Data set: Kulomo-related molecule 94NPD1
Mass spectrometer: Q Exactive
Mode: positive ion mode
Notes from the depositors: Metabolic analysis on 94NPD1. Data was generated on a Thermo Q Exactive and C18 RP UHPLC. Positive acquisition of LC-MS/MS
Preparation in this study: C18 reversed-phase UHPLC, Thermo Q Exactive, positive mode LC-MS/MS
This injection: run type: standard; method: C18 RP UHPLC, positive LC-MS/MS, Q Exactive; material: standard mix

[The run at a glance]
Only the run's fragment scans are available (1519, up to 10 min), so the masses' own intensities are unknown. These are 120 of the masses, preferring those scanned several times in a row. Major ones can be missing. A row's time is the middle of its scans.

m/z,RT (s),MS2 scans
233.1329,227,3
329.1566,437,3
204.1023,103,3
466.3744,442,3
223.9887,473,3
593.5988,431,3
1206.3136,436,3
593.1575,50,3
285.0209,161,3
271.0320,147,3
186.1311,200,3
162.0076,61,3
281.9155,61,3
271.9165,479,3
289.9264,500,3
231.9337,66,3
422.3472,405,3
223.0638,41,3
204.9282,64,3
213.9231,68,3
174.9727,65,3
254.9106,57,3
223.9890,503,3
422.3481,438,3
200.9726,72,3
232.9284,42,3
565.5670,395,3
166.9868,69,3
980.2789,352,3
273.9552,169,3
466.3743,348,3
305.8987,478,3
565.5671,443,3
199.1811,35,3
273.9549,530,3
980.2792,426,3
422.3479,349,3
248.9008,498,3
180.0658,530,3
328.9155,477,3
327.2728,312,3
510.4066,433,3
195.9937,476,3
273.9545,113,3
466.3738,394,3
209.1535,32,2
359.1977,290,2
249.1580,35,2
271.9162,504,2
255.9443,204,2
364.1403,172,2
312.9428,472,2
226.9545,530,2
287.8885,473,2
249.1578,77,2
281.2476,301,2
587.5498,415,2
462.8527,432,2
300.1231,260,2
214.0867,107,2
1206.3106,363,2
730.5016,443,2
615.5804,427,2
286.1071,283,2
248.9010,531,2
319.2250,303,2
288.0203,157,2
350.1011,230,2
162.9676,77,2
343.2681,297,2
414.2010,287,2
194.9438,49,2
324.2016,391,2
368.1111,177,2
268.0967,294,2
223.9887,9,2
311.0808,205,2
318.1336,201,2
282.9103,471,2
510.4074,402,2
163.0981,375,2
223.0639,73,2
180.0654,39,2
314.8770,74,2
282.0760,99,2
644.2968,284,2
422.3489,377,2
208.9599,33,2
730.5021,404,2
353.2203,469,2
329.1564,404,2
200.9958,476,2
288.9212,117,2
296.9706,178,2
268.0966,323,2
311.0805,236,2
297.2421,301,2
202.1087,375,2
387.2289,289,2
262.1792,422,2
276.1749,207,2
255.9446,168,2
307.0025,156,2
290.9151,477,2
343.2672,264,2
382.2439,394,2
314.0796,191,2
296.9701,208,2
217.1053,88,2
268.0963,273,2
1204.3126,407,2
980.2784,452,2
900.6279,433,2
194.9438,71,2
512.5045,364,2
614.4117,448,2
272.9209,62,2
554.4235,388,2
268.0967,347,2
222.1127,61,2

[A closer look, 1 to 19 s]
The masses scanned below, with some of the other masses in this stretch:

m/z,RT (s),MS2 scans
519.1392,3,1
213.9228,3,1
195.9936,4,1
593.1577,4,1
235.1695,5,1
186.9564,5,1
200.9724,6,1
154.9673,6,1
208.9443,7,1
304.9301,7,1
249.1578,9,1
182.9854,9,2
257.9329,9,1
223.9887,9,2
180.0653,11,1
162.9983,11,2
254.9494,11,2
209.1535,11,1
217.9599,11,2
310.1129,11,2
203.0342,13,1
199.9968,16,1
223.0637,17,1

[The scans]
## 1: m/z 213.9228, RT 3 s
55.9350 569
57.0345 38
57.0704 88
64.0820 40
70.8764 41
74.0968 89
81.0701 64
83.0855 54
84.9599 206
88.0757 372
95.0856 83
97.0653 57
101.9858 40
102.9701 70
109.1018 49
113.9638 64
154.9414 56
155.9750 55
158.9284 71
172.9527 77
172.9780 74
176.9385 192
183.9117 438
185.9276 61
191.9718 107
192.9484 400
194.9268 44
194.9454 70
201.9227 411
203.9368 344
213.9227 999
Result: Likely inorganic or metal-containing ion.

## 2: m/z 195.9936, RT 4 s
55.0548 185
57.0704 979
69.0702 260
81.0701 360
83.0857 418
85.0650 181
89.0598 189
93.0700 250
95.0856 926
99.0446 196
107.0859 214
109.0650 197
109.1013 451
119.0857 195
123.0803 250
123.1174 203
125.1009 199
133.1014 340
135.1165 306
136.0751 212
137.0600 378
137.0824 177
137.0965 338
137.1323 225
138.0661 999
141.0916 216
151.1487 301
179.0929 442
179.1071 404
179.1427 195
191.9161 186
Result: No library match. Formula: undetermined.

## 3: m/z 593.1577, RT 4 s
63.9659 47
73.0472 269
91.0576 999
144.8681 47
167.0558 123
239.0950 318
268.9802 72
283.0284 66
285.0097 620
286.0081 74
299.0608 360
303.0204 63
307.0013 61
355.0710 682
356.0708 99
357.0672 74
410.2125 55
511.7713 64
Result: Likely siloxane background ion.

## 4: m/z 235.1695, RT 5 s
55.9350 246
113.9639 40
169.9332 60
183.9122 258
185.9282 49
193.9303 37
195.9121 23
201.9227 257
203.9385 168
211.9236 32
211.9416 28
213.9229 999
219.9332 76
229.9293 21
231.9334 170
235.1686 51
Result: Tentative composition C15H23O2+. The call may need more than this one scan. Much of the strong signal is not assigned to this ion.

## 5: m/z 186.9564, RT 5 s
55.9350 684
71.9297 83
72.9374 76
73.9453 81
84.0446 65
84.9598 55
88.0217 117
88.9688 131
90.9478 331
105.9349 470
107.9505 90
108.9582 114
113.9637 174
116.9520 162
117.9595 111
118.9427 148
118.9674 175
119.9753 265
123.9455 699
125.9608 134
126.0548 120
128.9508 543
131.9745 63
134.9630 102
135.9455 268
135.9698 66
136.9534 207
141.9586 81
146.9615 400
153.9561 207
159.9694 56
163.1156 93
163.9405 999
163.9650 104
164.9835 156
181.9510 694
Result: Likely inorganic or metal-containing ion.

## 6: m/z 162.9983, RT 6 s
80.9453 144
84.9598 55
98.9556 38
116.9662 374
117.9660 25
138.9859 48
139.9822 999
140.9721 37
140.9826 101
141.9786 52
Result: Likely inorganic or metal-containing ion.

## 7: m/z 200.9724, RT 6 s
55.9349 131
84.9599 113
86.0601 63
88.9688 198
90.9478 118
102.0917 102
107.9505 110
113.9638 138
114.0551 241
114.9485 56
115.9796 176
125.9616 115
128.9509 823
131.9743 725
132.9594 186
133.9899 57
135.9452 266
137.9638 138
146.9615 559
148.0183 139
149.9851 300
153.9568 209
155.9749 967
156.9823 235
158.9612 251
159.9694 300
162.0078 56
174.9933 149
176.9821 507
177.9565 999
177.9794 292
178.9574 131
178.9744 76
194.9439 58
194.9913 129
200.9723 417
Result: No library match. Formula: undetermined. Mass differences fit C2H2O to 158.9612, CO2 to 156.9823.

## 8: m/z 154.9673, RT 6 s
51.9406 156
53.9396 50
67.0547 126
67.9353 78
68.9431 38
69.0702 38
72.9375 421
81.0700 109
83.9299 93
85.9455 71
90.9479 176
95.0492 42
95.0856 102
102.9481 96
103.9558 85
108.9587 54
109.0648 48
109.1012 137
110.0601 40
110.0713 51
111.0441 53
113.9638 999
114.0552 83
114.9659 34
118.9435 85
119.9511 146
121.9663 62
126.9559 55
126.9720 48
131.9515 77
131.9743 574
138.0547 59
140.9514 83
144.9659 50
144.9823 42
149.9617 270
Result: Likely inorganic or metal-containing ion.

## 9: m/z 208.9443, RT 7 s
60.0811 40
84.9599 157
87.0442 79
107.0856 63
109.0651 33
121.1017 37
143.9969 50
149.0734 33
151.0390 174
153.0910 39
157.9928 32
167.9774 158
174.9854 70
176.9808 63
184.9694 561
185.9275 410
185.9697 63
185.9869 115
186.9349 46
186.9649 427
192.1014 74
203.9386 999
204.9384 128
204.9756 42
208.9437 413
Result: Likely inorganic or metal-containing ion.

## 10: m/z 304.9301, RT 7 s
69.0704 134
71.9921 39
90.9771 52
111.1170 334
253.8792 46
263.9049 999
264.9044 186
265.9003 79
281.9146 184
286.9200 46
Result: Likely inorganic or metal-containing ion.

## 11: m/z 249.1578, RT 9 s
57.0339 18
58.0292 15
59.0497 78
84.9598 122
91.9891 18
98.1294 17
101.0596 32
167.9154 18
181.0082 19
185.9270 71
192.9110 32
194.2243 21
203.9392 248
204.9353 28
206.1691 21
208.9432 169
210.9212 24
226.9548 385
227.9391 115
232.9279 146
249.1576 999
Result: The ion is C12H22N2NaO2+. Another ion of the same compound would help confirm this. Much of the strong signal is not assigned to this ion.

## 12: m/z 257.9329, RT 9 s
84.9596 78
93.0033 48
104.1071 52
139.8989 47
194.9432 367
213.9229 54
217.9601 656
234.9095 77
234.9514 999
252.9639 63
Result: Likely inorganic or metal-containing ion.

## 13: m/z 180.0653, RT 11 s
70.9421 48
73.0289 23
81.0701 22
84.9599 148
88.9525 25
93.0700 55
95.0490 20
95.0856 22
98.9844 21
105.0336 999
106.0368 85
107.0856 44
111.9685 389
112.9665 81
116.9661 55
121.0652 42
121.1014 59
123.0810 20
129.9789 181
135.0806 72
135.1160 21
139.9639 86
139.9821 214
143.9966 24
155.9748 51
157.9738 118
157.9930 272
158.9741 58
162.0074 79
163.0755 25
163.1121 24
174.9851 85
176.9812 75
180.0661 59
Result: The ion is C9H10NO3+. Much of the strong signal is not assigned to this ion.

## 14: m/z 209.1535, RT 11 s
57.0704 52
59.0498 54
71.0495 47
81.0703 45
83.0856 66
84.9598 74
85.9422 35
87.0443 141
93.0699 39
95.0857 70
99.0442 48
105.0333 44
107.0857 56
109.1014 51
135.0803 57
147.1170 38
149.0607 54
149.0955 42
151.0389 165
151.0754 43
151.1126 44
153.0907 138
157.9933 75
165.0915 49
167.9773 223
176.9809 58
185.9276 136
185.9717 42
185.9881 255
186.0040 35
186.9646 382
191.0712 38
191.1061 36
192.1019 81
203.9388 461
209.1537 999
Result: Ion C13H21O2+, likely [M+H]+ of C13H20O2; structure open. Much of the strong signal is not assigned to this ion.

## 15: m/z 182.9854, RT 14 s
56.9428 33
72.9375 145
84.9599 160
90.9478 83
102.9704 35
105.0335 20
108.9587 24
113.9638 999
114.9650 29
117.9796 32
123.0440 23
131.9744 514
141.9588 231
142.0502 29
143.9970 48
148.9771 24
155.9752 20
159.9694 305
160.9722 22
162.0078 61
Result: Likely inorganic or metal-containing ion.

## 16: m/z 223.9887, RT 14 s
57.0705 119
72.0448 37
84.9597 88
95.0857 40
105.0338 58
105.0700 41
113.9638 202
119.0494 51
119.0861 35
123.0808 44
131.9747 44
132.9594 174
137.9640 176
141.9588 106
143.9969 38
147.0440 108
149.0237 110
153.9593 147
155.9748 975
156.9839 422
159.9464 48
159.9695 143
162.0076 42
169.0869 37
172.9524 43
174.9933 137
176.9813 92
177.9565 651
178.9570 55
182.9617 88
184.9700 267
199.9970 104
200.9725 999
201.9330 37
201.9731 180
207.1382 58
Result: Likely inorganic or metal-containing ion.

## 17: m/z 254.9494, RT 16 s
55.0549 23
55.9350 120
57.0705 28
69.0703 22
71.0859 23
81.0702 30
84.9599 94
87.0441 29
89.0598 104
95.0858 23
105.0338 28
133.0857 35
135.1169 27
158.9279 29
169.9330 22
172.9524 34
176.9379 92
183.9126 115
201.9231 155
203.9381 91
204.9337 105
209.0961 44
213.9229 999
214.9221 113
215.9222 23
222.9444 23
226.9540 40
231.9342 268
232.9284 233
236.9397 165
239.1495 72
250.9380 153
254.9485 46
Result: Likely inorganic or metal-containing ion.

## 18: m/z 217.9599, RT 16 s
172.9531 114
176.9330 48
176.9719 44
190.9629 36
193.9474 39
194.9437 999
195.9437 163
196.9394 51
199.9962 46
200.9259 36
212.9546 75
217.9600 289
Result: Likely inorganic or metal-containing ion.

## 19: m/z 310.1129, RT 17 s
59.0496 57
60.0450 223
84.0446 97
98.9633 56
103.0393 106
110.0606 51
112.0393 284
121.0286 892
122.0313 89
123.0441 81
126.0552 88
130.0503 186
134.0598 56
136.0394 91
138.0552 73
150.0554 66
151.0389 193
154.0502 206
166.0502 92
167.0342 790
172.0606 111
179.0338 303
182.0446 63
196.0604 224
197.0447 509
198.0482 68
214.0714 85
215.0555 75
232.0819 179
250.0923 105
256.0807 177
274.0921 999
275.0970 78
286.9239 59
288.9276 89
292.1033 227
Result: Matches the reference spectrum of N-acetylneuraminate. Formula C11H19NO9, ion [M+H]+, structure CC(O)=NC1C(O)CC(O)(C(=O)O)OC1C(O)C(O)CO. Alternative with the same formula: Aceneuramic acid (CC(=O)NC(C(O)CC(=O)C(=O)O)C(O)C(O)C(O)CO).
Annotated peaks: 60.0450: C2H6NO+ | 84.0446: C4H6NO+ | 103.0393: C4H7O3+ | 110.0606: C6H8NO+ | 112.0393: C5H6NO2+ | 121.0286: C7H5O2+ | 123.0441: C7H7O2+ | 126.0552: C6H8NO2+ | 130.0503: C5H8NO3+ | 134.0598: C8H8NO+ | 136.0394: C7H6NO2+ | 138.0552: C7H8NO2+ | 150.0554: C8H8NO2+ | 151.0389: C8H7O3+ | 154.0502: C7H8NO3+ | 166.0502: C8H8NO3+ | 167.0342: C8H7O4+ | 172.0606: C7H10NO4+ | 179.0338: C9H7O4+ | 182.0446: C8H8NO4+ | 196.0604: C9H10NO4+ | 197.0447: C9H9O5+ | 214.0714: C9H12NO5+ | 215.0555: C9H11O6+ | 232.0819: C9H14NO6+ loss of C2H6O3 | 250.0923: C9H16NO7+ loss of C2H4O2 | 256.0807: C11H14NO6+ loss of 3 H2O | 274.0921: C11H16NO7+ loss of 2 H2O | 292.1033: C11H18NO8+ loss of H2O

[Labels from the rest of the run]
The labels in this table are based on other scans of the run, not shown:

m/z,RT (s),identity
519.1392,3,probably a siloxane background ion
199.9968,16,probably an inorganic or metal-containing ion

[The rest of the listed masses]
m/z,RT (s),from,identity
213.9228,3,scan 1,probably an inorganic or metal-containing ion
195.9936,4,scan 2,not assigned
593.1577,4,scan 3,probably a siloxane background ion
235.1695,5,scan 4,tentatively C15H23O2+ (the spectrum may be mixed)
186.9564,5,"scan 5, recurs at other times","probably an inorganic or metal-containing ion (perhaps background, or a peak's tail)"
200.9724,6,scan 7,not assigned
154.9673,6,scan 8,probably an inorganic or metal-containing ion
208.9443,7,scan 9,probably an inorganic or metal-containing ion
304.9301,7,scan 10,probably an inorganic or metal-containing ion
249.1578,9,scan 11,probably C12H22N2NaO2+ (the spectrum may be mixed)
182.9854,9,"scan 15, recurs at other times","probably an inorganic or metal-containing ion (perhaps background, or a peak's tail)"
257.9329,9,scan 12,probably an inorganic or metal-containing ion
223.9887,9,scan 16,probably an inorganic or metal-containing ion
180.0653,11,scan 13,probably C9H10NO3+ (the spectrum may be mixed)
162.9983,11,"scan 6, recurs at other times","probably an inorganic or metal-containing ion (perhaps background, or a peak's tail)"
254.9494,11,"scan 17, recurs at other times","probably an inorganic or metal-containing ion (perhaps background, or a peak's tail)"
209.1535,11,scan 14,probably C13H20O2 [M+H]+ (the spectrum may be mixed)
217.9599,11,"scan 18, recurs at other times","probably an inorganic or metal-containing ion (perhaps background, or a peak's tail)"
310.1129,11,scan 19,"putatively N-acetylneuraminate or an isomer, C11H19NO9 [M+H]+"
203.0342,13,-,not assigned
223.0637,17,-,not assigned